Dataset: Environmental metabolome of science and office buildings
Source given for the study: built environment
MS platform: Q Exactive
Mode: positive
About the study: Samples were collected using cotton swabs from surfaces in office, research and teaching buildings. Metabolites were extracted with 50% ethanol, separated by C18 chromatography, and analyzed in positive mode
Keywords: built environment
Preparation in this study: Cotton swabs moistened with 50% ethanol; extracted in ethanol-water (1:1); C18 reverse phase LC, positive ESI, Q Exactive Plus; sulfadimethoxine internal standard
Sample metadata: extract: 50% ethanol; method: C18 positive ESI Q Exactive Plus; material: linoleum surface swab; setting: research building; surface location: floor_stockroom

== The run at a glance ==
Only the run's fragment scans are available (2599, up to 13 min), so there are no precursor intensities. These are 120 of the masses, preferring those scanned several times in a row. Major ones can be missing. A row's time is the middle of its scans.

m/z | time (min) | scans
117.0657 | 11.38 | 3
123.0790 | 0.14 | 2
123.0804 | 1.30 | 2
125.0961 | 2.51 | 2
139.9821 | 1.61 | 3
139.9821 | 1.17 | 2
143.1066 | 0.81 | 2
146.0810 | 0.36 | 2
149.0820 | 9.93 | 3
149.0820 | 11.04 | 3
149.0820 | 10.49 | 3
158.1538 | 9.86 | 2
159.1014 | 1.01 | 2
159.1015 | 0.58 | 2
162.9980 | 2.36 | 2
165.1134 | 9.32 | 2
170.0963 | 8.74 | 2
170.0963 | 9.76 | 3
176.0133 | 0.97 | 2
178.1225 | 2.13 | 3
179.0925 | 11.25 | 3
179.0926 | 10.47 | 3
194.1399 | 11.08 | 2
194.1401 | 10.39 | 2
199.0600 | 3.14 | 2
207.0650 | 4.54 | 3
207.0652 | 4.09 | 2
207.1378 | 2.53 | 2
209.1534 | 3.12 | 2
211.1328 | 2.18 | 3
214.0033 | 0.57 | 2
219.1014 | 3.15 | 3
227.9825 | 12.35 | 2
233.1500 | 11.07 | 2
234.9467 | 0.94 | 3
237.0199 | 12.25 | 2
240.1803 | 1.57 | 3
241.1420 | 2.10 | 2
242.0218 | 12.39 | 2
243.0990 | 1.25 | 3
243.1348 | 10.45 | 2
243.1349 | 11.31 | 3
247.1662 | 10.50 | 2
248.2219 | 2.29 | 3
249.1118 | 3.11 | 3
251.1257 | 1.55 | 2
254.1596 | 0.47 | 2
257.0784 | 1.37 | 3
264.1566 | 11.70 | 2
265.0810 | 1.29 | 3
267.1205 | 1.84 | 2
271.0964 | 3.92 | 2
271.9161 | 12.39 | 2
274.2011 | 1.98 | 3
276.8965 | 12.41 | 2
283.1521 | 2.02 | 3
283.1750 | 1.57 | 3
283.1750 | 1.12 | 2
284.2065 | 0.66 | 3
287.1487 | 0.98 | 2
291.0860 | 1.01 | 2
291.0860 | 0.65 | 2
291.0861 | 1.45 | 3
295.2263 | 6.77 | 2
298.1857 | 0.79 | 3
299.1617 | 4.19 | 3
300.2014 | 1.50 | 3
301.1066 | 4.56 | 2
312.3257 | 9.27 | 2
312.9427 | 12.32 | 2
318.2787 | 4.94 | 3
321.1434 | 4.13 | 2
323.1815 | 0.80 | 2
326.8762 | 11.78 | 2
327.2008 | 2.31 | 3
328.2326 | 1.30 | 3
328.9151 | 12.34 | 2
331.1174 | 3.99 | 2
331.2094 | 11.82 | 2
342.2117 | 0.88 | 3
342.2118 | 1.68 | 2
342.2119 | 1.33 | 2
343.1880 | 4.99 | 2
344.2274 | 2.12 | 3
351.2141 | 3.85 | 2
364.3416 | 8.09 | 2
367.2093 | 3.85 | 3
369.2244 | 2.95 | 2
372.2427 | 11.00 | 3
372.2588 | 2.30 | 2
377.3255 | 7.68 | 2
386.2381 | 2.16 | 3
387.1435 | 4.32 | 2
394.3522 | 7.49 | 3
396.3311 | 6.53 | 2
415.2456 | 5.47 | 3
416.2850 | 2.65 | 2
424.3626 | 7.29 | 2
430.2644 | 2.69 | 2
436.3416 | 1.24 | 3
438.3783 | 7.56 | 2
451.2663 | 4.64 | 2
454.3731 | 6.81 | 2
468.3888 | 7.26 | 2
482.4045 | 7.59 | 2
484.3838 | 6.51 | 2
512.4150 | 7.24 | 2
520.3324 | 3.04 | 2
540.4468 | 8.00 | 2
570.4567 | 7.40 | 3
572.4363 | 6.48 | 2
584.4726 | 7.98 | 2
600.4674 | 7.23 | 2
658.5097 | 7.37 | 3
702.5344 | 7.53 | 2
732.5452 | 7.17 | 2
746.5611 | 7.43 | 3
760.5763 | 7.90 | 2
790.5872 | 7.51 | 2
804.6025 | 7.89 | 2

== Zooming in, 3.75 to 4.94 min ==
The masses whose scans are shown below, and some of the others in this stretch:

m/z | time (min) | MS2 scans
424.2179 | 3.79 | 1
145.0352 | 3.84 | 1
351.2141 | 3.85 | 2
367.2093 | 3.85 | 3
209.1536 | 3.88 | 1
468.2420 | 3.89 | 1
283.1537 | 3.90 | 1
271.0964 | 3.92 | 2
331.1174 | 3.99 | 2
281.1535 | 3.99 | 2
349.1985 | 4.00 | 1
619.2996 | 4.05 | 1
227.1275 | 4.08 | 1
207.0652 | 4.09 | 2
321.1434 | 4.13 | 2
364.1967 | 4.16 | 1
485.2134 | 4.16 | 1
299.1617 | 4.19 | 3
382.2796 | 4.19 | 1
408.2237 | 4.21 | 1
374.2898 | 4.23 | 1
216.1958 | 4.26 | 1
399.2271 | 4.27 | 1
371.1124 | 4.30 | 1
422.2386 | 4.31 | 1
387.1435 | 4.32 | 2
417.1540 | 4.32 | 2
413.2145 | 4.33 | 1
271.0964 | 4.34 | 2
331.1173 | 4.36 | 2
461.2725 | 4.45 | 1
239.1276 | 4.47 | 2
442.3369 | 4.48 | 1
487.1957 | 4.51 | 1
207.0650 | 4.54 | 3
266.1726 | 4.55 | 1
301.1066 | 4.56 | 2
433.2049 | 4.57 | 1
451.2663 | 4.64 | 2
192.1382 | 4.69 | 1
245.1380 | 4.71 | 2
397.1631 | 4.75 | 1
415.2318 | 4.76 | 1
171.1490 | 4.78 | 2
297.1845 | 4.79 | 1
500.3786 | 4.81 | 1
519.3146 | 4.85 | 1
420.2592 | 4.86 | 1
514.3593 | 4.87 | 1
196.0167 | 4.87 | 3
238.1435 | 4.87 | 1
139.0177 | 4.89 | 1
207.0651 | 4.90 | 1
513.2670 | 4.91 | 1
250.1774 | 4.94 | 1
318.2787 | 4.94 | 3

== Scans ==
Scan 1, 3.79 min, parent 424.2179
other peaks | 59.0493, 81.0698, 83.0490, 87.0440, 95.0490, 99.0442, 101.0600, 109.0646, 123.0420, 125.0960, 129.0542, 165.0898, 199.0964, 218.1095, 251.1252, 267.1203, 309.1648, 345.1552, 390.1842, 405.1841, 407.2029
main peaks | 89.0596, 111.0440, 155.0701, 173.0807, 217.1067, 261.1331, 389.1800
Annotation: Ion C18H34NO10+, likely [M+NH4]+ of C18H30O10; structure open. Class: Carboxylic acids and derivatives.
Assigned peaks:
  m/z 59.0493 C3H7O+
  m/z 81.0698 C6H9+
  m/z 83.0490 C5H7O+
  m/z 87.0440 C4H7O2+
  m/z 89.0596 C4H9O2+
  m/z 95.0490 C6H7O+
  m/z 99.0442 C5H7O2+
  m/z 101.0600 C5H9O2+
  m/z 109.0646 C7H9O+
  m/z 111.0440 C6H7O2+
  m/z 125.0960 C8H13O+
  m/z 129.0542 C6H9O3+
  m/z 155.0701 C8H11O3+
  m/z 173.0807 C8H13O4+
  m/z 199.0964 C10H15O4+
  m/z 217.1067 C10H17O5+
  m/z 261.1331 C12H21O6+ (C6H13NO4 lost)
  m/z 345.1552 C16H25O8+
  m/z 389.1800 C18H29O9+ (H2O + NH3 lost)
Candidates for C18H30O10 [M+NH4]+, with the chance of each:
  O=C(CCCCC(=O)OCCOC(=O)CCCCC(=O)OCCO)OCCO, p=0.47
  O=C(O)CCCCC(=O)OCCOCCOCCOC(=O)CCCCC(=O)O, p=0.06
  not listed, p=0.47

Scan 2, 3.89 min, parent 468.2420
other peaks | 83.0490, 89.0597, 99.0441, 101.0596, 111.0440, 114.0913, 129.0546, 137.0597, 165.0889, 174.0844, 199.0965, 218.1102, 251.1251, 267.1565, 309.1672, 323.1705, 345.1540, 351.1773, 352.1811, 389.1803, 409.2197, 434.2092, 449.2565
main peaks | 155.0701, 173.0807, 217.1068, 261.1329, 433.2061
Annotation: Ion C20H38NO11+, likely [M+NH4]+ of C20H34O11; structure open.
Assigned peaks:
  m/z 89.0597 C4H9O2+
  m/z 111.0440 C6H7O2+
  m/z 129.0546 C6H9O3+
  m/z 155.0701 C8H11O3+
  m/z 173.0807 C8H13O4+
  m/z 199.0965 C10H15O4+
  m/z 217.1068 C10H17O5+
  m/z 261.1329 C12H21O6+
  m/z 323.1705 C14H27O8+ (C6H11NO3 lost)
  m/z 389.1803 C18H29O9+
  m/z 433.2061 C20H33O10+ (H2O + NH3 lost)
Candidates for C20H34O11 [M+NH4]+, with the chance of each:
  O=C(O)CCCCC(=O)OCCOCCOCCOCCOC(=O)CCCCC(=O)O, p=0.07
  O=C(CCCCC(=O)OCCOCCOC(=O)CCCCC(=O)OCCO)OCCO (in silico), p=0.05
  not listed, p=0.88

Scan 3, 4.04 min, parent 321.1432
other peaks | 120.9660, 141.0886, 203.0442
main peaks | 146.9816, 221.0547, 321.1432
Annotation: Likely Bis(2-butoxyethyl) hydrogen phosphate, CCCCOCCOP(=O)(O)OCCOCCCC (C12H27O6P, [M+Na]+). Class: Organic phosphoric acids and derivatives.
Assigned peaks:
  m/z 141.0886 C6H14NaO2+ (C6H13O4P lost)
  m/z 146.9816 C2H5NaO4P+ (C10H22O2 lost)
  m/z 203.0442 C6H13NaO4P+ (C6H14O2 lost)
  m/z 221.0547 C6H15NaO5P+ (C6H12O lost)
  m/z 321.1432 precursor
Candidates for C12H27O6P [M+Na]+, with the chance of each:
  Bis(2-butoxyethyl) hydrogen phosphate, CCCCOCCOP(=O)(O)OCCOCCCC, p=0.83
  not listed, p=0.17

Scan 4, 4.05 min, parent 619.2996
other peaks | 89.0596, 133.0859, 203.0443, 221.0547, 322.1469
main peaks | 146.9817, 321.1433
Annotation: Comes out with scan 3, and together they fit one molecule, C12H27O6P, as [M+Na]+ there and [2M+Na]+ here. That would make the ion C24H54NaO12P2+.
Assigned peaks:
  m/z 221.0547 C6H15NaO5P+
  m/z 321.1433 C12H27NaO6P+

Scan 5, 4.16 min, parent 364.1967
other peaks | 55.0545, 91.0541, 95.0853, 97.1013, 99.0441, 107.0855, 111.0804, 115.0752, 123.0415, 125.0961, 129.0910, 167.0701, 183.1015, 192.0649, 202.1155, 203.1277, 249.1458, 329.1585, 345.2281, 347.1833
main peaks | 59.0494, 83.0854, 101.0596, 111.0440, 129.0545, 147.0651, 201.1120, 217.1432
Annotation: Ion C16H30NO8+, likely [M+NH4]+ of C16H26O8; structure open.
Assigned peaks:
  m/z 55.0545 C4H7+
  m/z 59.0494 C3H7O+
  m/z 83.0854 C6H11+
  m/z 91.0541 C7H7+
  m/z 95.0853 C7H11+
  m/z 97.1013 C7H13+
  m/z 99.0441 C5H7O2+
  m/z 101.0596 C5H9O2+
  m/z 107.0855 C8H11+
  m/z 111.0440 C6H7O2+
  m/z 111.0804 C7H11O+
  m/z 115.0752 C6H11O2+
  m/z 125.0961 C8H13O+
  m/z 129.0545 C6H9O3+
  m/z 129.0910 C7H13O2+
  m/z 147.0651 C6H11O4+
  m/z 167.0701 C9H11O3+
  m/z 183.1015 C10H15O3+ (C6H15NO5 lost)
  m/z 192.0649 C10H10NO3+
  m/z 201.1120 C10H17O4+ (C6H13NO4 lost)
  m/z 203.1277 C10H19O4+ (C6H11NO4 lost)
  m/z 217.1432 C11H21O4+ (C5H9NO4 lost)
  m/z 329.1585 C16H25O7+ (H2O + NH3 lost)
Candidates for C16H26O8 [M+NH4]+, with the chance of each:
  6-[4-(5-carboxypentanoyloxy)butoxy]-6-oxohexanoic acid, O=C(O)CCCCC(=O)OCCCCOC(=O)CCCCC(=O)O, p=0.15
  6-[3-(5-carboxypentanoyloxy)butoxy]-6-oxohexanoic acid, CC(CCOC(=O)CCCCC(=O)O)OC(=O)CCCCC(=O)O, p=0.05
  not listed, p=0.80

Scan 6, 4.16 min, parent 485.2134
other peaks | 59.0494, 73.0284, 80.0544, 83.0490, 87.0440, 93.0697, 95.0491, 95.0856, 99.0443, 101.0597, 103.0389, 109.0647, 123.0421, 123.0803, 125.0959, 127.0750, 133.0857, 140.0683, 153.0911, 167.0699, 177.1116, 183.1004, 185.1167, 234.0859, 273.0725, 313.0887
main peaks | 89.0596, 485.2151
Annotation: Best ion formula, uncertain: C25H34NaO8+. A better scan would help confirm this.
Assigned peaks:
  m/z 59.0494 C3H7O+
  m/z 73.0284 C3H5O2+
  m/z 83.0490 C5H7O+
  m/z 87.0440 C4H7O2+
  m/z 89.0596 C4H9O2+
  m/z 93.0697 C7H9+
  m/z 95.0491 C6H7O+
  m/z 95.0856 C7H11+
  m/z 99.0443 C5H7O2+
  m/z 101.0597 C5H9O2+
  m/z 103.0389 C4H7O3+
  m/z 109.0647 C7H9O+
  m/z 123.0421 C5H8NaO2+
  m/z 123.0803 C8H11O+
  m/z 125.0959 C8H13O+
  m/z 127.0750 C7H11O2+
  m/z 133.0857 C6H13O3+
  m/z 153.0911 C9H13O2+
  m/z 167.0699 C9H11O3+
  m/z 177.1116 C8H17O4+
  m/z 183.1004 C10H15O3+
  m/z 185.1167 C10H17O3+
  m/z 234.0859 C11H15NaO4+•
  m/z 273.0725 C13H14NaO5+
  m/z 313.0887 C12H18NaO8+ (C13H16 lost)
  m/z 485.2151 precursor

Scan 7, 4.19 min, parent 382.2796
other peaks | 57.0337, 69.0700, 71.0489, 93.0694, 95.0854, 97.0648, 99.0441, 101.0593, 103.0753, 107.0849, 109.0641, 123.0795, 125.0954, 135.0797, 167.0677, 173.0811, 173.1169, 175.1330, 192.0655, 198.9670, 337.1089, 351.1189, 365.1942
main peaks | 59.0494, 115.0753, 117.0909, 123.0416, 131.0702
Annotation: Ion C18H40NO7+, likely [M+NH4]+ of C18H36O7; structure open.
Assigned peaks:
  m/z 57.0337 C3H5O+
  m/z 59.0494 C3H7O+
  m/z 69.0700 C5H9+
  m/z 95.0854 C7H11+
  m/z 97.0648 C6H9O+
  m/z 99.0441 C5H7O2+
  m/z 103.0753 C5H11O2+
  m/z 107.0849 C8H11+
  m/z 109.0641 C7H9O+
  m/z 115.0753 C6H11O2+
  m/z 117.0909 C6H13O2+
  m/z 131.0702 C6H11O3+
  m/z 173.0811 C8H13O4+
  m/z 173.1169 C9H17O3+
  m/z 175.1330 C9H19O3+

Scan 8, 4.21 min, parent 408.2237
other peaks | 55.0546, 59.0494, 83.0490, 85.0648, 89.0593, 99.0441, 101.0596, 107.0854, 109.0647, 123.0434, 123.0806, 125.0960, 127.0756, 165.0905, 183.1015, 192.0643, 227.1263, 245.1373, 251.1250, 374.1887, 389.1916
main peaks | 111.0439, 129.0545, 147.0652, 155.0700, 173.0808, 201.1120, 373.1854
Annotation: Ion C18H34NO9+, likely [M+NH4]+ of C18H30O9; structure open.
Assigned peaks:
  m/z 55.0546 C4H7+
  m/z 59.0494 C3H7O+
  m/z 83.0490 C5H7O+
  m/z 85.0648 C5H9O+
  m/z 89.0593 C4H9O2+
  m/z 99.0441 C5H7O2+
  m/z 101.0596 C5H9O2+
  m/z 107.0854 C8H11+
  m/z 109.0647 C7H9O+
  m/z 111.0439 C6H7O2+
  m/z 123.0434 C7H7O2+
  m/z 123.0806 C8H11O+
  m/z 125.0960 C8H13O+
  m/z 127.0756 C7H11O2+
  m/z 129.0545 C6H9O3+
  m/z 147.0652 C6H11O4+
  m/z 155.0700 C8H11O3+
  m/z 165.0905 C10H13O2+
  m/z 173.0808 C8H13O4+
  m/z 183.1015 C10H15O3+
  m/z 201.1120 C10H17O4+
  m/z 245.1373 C12H21O5+ (C6H13NO4 lost)
  m/z 373.1854 C18H29O8+ (H2O + NH3 lost)
Candidates for C18H30O9 [M+NH4]+, with the chance of each:
  O=C(O)CCCCC(=O)OCCCCOC(=O)CCCCC(=O)OCCO (in silico), p=0.13
  not listed, p=0.87

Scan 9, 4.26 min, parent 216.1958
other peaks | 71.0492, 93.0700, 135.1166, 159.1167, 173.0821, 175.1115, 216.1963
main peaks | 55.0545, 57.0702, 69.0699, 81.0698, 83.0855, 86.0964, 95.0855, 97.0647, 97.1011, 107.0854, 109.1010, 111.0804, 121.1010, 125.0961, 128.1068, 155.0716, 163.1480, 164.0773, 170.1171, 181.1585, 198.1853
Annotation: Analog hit: 12-Hydroxy lauric acid | O=C(O)CCCCCCCCCCCO | [M+H]+ | delta -0.9840 | +HN -O. Ion C12H26NO2+, neutral C12H25NO2. The link is tentative.
Assigned peaks:
  m/z 55.0545 C4H7+ (C8H19NO2 lost)
  m/z 57.0702 C4H9+ (C8H17NO2 lost)
  m/z 69.0699 C5H9+ (C7H17NO2 lost)
  m/z 71.0492 C4H7O+ (C8H19NO lost)
  m/z 81.0698 C6H9+
  m/z 83.0855 C6H11+ (C6H15NO2 lost)
  m/z 93.0700 C7H9+
  m/z 95.0855 C7H11+
  m/z 97.0647 C6H9O+
  m/z 97.1011 C7H13+ (C5H13NO2 lost)
  m/z 107.0854 C8H11+
  m/z 109.1010 C8H13+
  m/z 111.0804 C7H11O+
  m/z 121.1010 C9H13+
  m/z 128.1068 C7H14NO+ (C5H12O lost)
  m/z 135.1166 C10H15+
  m/z 163.1480 C12H19+ (2 H2O + NH3 lost)
  m/z 181.1585 C12H21O+ (H2O + NH3 lost)
  m/z 198.1853 C12H24NO+ (H2O lost)
  m/z 216.1963 precursor

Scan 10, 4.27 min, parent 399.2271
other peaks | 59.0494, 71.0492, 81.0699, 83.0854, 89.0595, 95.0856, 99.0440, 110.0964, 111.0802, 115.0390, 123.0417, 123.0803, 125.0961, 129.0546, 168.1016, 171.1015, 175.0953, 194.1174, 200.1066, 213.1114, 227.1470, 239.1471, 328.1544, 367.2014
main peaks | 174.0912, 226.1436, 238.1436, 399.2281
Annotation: Tentative: Mitragynine (C23H30N2O4, [M+H]+), CCC1CN2CCc3c([nH]c4cccc(OC)c34)C2CC1C(=COC)C(=O)OC, or a close isomer.
Assigned peaks:
  m/z 110.0964 C7H12N+
  m/z 129.0546 C6H9O3+
  m/z 168.1016 C9H14NO2+
  m/z 174.0912 C11H12NO+
  m/z 194.1174 C11H16NO2+
  m/z 200.1066 C13H14NO+ (C10H17NO3 lost)
  m/z 226.1436 C12H20NO3+ (C11H11NO lost)
  m/z 238.1436 C13H20NO3+ (C10H11NO lost)
  m/z 328.1544 C19H22NO4+ (C4H9N lost)
  m/z 367.2014 C22H27N2O3+ (CH4O lost)
  m/z 399.2281 precursor

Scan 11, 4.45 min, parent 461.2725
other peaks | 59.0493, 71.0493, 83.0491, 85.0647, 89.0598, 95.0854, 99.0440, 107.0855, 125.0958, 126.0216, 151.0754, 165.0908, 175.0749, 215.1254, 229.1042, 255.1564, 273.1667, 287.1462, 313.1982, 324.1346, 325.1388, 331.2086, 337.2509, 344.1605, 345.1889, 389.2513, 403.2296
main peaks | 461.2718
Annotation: Ion C21H42NaO9+, likely [M+Na]+ of C21H42O9; structure open.
Assigned peaks:
  m/z 59.0493 C3H7O+
  m/z 71.0493 C4H7O+
  m/z 83.0491 C5H7O+
  m/z 85.0647 C5H9O+
  m/z 89.0598 C4H9O2+
  m/z 95.0854 C7H11+
  m/z 99.0440 C5H7O2+
  m/z 107.0855 C8H11+
  m/z 125.0958 C8H13O+
  m/z 151.0754 C9H11O2+
  m/z 165.0908 C10H13O2+
  m/z 175.0749 C11H11O2+
  m/z 215.1254 C9H20NaO4+
  m/z 229.1042 C9H18NaO5+
  m/z 255.1564 C12H24NaO4+
  m/z 273.1667 C12H26NaO5+ (C9H16O4 lost)
  m/z 287.1462 C12H24NaO6+ (C9H18O3 lost)
  m/z 313.1982 C15H30NaO5+ (C6H12O4 lost)
  m/z 331.2086 C15H32NaO6+ (C6H10O3 lost)
  m/z 345.1889 C15H30NaO7+ (C6H12O2 lost)
  m/z 389.2513 C18H38NaO7+ (C3H4O2 lost)
  m/z 403.2296 C18H36NaO8+ (C3H6O lost)
  m/z 461.2718 precursor
Candidates for C21H42O9 [M+Na]+, with the chance of each:
  CC(O)COC(C)COC(C)COC(C)COC(C)COC(C)COC(C)C(=O)O (in silico), p=0.08
  CC(O)COC(C)COC(C)COC(C)COC(C)COC(C)COCCC(=O)O, p=0.06
  CC(=O)COC(C)COC(CO)COC(C)COC(C)COC(C)COC(C)CO (in silico), p=0.05
  not listed, p=0.81

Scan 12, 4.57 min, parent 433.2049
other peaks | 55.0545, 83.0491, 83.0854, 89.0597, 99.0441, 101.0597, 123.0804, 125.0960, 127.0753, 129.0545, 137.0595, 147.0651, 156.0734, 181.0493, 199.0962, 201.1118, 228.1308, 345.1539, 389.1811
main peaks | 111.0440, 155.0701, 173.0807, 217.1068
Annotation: Small ions: 173.0807 C8H13O4+, 155.0701 C8H11O3+, 129.0545 C6H9O3+, 111.0440 C6H7O2+, 83.0491 C5H7O+. Tentative formulas, best first: C20H33O10+ 0.32. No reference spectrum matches.

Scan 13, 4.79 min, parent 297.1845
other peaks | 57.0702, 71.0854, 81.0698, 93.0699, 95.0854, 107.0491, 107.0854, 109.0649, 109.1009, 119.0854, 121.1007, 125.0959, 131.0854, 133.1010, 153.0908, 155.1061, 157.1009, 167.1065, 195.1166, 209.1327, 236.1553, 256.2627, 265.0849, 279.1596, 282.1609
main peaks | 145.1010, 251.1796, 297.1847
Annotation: The ion is C20H25O2+. A better scan would help confirm this.
Assigned peaks:
  m/z 57.0702 C4H9+
  m/z 71.0854 C5H11+
  m/z 81.0698 C6H9+
  m/z 93.0699 C7H9+
  m/z 95.0854 C7H11+
  m/z 107.0491 C7H7O+ (C13H18O lost)
  m/z 107.0854 C8H11+ (C12H14O2 lost)
  m/z 109.0649 C7H9O+ (C13H16O lost)
  m/z 109.1009 C8H13+ (C12H12O2 lost)
  m/z 119.0854 C9H11+ (C11H14O2 lost)
  m/z 121.1007 C9H13+ (C11H12O2 lost)
  m/z 125.0959 C8H13O+ (C12H12O lost)
  m/z 131.0854 C10H11+ (C10H14O2 lost)
  m/z 133.1010 C10H13+ (C10H12O2 lost)
  m/z 145.1010 C11H13+ (C9H12O2 lost)
  m/z 153.0908 C9H13O2+ (C11H12 lost)
  m/z 155.1061 C9H15O2+ (C11H10 lost)
  m/z 157.1009 C12H13+ (C8H12O2 lost)
  m/z 167.1065 C10H15O2+ (C10H10 lost)
  m/z 195.1166 C15H15+ (C5H10O2 lost)
  m/z 209.1327 C16H17+ (C4H8O2 lost)
  m/z 236.1553 C18H20+•
  m/z 251.1796 C19H23+ (CH2O2 lost)
  m/z 282.1609 C19H22O2+•
  m/z 297.1847 precursor

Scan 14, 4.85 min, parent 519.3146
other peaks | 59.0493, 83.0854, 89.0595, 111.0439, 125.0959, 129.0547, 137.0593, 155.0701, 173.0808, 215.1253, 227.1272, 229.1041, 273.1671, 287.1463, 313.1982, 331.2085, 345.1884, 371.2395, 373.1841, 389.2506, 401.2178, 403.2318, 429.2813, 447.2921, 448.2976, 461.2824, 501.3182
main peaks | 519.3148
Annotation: Ion C24H48NaO10+, likely [M+Na]+ of C24H48O10; structure open.
Assigned peaks:
  m/z 59.0493 C3H7O+
  m/z 83.0854 C6H11+
  m/z 89.0595 C4H9O2+
  m/z 111.0439 C6H7O2+
  m/z 125.0959 C8H13O+
  m/z 129.0547 C6H9O3+
  m/z 137.0593 C8H9O2+
  m/z 155.0701 C8H11O3+
  m/z 173.0808 C8H13O4+
  m/z 215.1253 C9H20NaO4+
  m/z 227.1272 C12H19O4+
  m/z 229.1041 C9H18NaO5+
  m/z 273.1671 C12H26NaO5+
  m/z 287.1463 C12H24NaO6+
  m/z 313.1982 C15H30NaO5+
  m/z 331.2085 C15H32NaO6+ (C9H16O4 lost)
  m/z 345.1884 C15H30NaO7+ (C9H18O3 lost)
  m/z 371.2395 C18H36NaO6+ (C6H12O4 lost)
  m/z 373.1841 C16H30NaO8+ (C8H18O2 lost)
  m/z 389.2506 C18H38NaO7+ (C6H10O3 lost)
  m/z 429.2813 C21H42NaO7+ (C3H6O3 lost)
  m/z 447.2921 C21H44NaO8+ (C3H4O2 lost)
  m/z 519.3148 precursor
Candidates for C24H48O10 [M+Na]+, with the chance of each:
  CC(O)COC(C)COC(C)COC(C)COC(C)COC(C)COC(C)COCCC(=O)O, p=0.16
  CC(O)COC(C)COC(C)COC(C)COC(C)COC(C)COC(C)COC(C)C(=O)O (in silico), p=0.06
  CC(CO)OCC(C)OCC(C)OCC(C)OCC(C)OCC(C)OCC(C)OCCC(=O)O (in silico), p=0.03
  not listed, p=0.75

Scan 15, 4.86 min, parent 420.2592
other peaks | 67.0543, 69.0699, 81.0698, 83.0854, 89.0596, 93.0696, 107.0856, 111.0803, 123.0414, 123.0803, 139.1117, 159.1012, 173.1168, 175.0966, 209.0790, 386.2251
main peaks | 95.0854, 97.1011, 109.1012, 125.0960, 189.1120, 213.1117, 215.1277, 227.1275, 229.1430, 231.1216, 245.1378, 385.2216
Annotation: Best ion formula, uncertain: C20H38NO8+.
Assigned peaks:
  m/z 67.0543 C5H7+
  m/z 69.0699 C5H9+
  m/z 81.0698 C6H9+
  m/z 83.0854 C6H11+
  m/z 89.0596 C4H9O2+
  m/z 93.0696 C7H9+
  m/z 95.0854 C7H11+
  m/z 97.1011 C7H13+
  m/z 107.0856 C8H11+
  m/z 109.1012 C8H13+
  m/z 111.0803 C7H11O+
  m/z 123.0803 C8H11O+
  m/z 125.0960 C8H13O+
  m/z 139.1117 C9H15O+
  m/z 159.1012 C8H15O3+
  m/z 173.1168 C9H17O3+
  m/z 175.0966 C8H15O4+
  m/z 189.1120 C9H17O4+
  m/z 213.1117 C11H17O4+
  m/z 215.1277 C11H19O4+
  m/z 227.1275 C12H19O4+ (C8H19NO4 lost)
  m/z 229.1430 C12H21O4+ (C8H17NO4 lost)
  m/z 231.1216 C11H19O5+ (C9H19NO3 lost)
  m/z 245.1378 C12H21O5+ (C8H17NO3 lost)
  m/z 385.2216 C20H33O7+ (H2O + NH3 lost)

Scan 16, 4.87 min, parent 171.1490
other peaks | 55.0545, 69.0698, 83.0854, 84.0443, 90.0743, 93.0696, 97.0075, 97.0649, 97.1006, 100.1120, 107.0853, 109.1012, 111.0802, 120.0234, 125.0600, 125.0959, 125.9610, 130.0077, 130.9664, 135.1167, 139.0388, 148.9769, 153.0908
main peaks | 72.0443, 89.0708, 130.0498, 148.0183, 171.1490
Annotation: Ion C9H19N2O+, likely [M+H]+ of C9H18N2O; structure open.
Assigned peaks:
  m/z 55.0545 C4H7+ (C5H12N2O lost)
  m/z 72.0443 C3H6NO+ (C6H13N lost)
  m/z 83.0854 C6H11+ (C3H8N2O lost)
  m/z 84.0443 C4H6NO+ (C5H13N lost)
  m/z 89.0708 C3H9N2O+ (C6H10 lost)
  m/z 107.0853 C8H11+
  m/z 111.0802 C7H11O+ (C2H8N2 lost)
  m/z 125.0959 C8H13O+ (CH6N2 lost)
  m/z 171.1490 precursor
Candidates for C9H18N2O [M+H]+, with the chance of each:
  3-Cyclohexyl-1,1-dimethylurea, CN(C)C(=O)NC1CCCCC1, p=0.14
  not listed, p=0.86

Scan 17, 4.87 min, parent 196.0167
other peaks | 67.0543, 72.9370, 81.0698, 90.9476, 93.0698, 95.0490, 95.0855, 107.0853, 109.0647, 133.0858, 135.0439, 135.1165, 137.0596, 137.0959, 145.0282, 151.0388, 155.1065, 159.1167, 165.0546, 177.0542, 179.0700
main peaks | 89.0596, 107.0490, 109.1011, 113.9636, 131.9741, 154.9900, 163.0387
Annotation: Probably not a sample metabolite as such: iron adduct ion, FeC6H10N3O+.

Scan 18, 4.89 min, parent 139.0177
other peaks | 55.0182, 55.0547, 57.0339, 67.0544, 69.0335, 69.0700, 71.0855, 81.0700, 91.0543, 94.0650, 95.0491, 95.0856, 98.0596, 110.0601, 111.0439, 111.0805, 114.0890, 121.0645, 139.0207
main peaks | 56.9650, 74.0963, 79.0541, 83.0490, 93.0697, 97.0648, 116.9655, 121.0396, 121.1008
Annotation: Small ions: 55.0547 C4H7+. Formula: undetermined. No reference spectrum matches.

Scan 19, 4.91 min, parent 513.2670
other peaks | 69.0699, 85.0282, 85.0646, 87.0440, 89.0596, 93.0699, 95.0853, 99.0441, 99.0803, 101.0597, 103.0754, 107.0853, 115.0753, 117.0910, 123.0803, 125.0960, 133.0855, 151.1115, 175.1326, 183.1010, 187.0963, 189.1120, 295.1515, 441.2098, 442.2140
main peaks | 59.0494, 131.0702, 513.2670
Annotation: Small ions: 131.0702 C6H11O3+, 125.0960 C8H13O+, 117.0910 C6H13O2+, 115.0753 C6H11O2+, 107.0853 C8H11+, 103.0754 C5H11O2+, 101.0597 C5H9O2+, 99.0803 C6H11O+, 99.0441 C5H7O2+, 89.0596 C4H9O2+, 85.0282 C4H5O2+, 59.0494 C3H7O+. Tentative formulas, best first: C24H42NaO10+ 0.36; C26H41O10+ 0.16. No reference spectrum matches.

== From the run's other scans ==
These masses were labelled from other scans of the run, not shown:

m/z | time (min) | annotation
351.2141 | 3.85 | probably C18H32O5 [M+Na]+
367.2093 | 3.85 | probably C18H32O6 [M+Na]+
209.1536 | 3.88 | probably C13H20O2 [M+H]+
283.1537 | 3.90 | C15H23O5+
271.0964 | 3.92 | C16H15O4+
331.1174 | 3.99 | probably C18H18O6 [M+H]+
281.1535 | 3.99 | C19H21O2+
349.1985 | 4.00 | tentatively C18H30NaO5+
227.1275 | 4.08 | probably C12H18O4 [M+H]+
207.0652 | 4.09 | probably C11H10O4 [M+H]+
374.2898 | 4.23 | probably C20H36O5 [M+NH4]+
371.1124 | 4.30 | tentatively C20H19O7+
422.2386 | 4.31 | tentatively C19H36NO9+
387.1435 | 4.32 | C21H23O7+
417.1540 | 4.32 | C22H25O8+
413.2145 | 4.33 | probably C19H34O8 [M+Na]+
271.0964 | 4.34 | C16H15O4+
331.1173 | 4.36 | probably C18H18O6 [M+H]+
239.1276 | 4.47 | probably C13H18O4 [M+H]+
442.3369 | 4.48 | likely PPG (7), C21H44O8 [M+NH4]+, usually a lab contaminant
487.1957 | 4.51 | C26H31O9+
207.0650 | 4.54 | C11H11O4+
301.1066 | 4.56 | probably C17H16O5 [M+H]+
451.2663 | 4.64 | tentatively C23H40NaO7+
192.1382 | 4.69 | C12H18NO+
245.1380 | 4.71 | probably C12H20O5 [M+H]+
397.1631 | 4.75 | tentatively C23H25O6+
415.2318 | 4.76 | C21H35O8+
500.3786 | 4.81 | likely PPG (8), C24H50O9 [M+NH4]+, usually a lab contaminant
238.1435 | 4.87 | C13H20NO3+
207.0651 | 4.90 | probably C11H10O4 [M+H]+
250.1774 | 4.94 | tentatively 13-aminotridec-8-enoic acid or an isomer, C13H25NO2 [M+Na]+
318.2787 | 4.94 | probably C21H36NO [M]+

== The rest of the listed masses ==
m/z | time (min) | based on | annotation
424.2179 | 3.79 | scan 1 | probably C18H30O10 [M+NH4]+
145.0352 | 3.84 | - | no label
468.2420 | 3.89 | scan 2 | probably C20H34O11 [M+NH4]+
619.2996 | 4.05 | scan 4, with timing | probably [2M+Na]+ of the molecule that gives 321.1434 (likely Bis(2-butoxyethyl) hydrogen phosphate), usually a lab contaminant
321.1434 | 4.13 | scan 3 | likely Bis(2-butoxyethyl) hydrogen phosphate, C12H27O6P [M+Na]+, usually a lab contaminant
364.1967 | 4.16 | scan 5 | probably C16H26O8 [M+NH4]+
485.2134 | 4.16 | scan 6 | tentatively C25H34NaO8+
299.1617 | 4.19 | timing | probably [M+H]+ of the molecule that gives 321.1434 (likely Bis(2-butoxyethyl) hydrogen phosphate), usually a lab contaminant
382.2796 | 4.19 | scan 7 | probably C18H36O7 [M+NH4]+
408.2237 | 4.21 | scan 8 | probably C18H30O9 [M+NH4]+
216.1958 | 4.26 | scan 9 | probably C12H25NO2 [M+H]+
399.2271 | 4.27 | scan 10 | tentatively Mitragynine or an isomer, C23H30N2O4 [M+H]+
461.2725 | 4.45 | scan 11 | probably C21H42O9 [M+Na]+
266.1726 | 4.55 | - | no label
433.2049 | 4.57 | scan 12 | no label
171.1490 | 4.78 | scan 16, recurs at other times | probably C9H18N2O [M+H]+ (perhaps background, or a peak's tail)
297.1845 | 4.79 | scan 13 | probably C20H25O2+
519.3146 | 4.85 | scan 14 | probably C24H48O10 [M+Na]+
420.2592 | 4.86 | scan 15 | tentatively C20H38NO8+
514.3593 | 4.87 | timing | probably [M+NH4]+ of the molecule that gives 519.3146 (C24H48O10)
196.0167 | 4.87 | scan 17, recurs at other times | probably an iron adduct ion (perhaps background, or a peak's tail)
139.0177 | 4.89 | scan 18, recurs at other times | no label (perhaps background, or a peak's tail)
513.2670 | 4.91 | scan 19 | no label

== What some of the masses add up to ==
- At 4.13 min, 3 masses probably come from one molecule, likely Bis(2-butoxyethyl) hydrogen phosphate (C12H27O6P), usually a lab contaminant: 321.1434 [M+Na]+, 299.1617 [M+H]+ and 619.2996 [2M+Na]+.
- At 4.85 min, 2 masses probably come from one molecule, C24H48O10: 519.3146 [M+Na]+ and 514.3593 [M+NH4]+.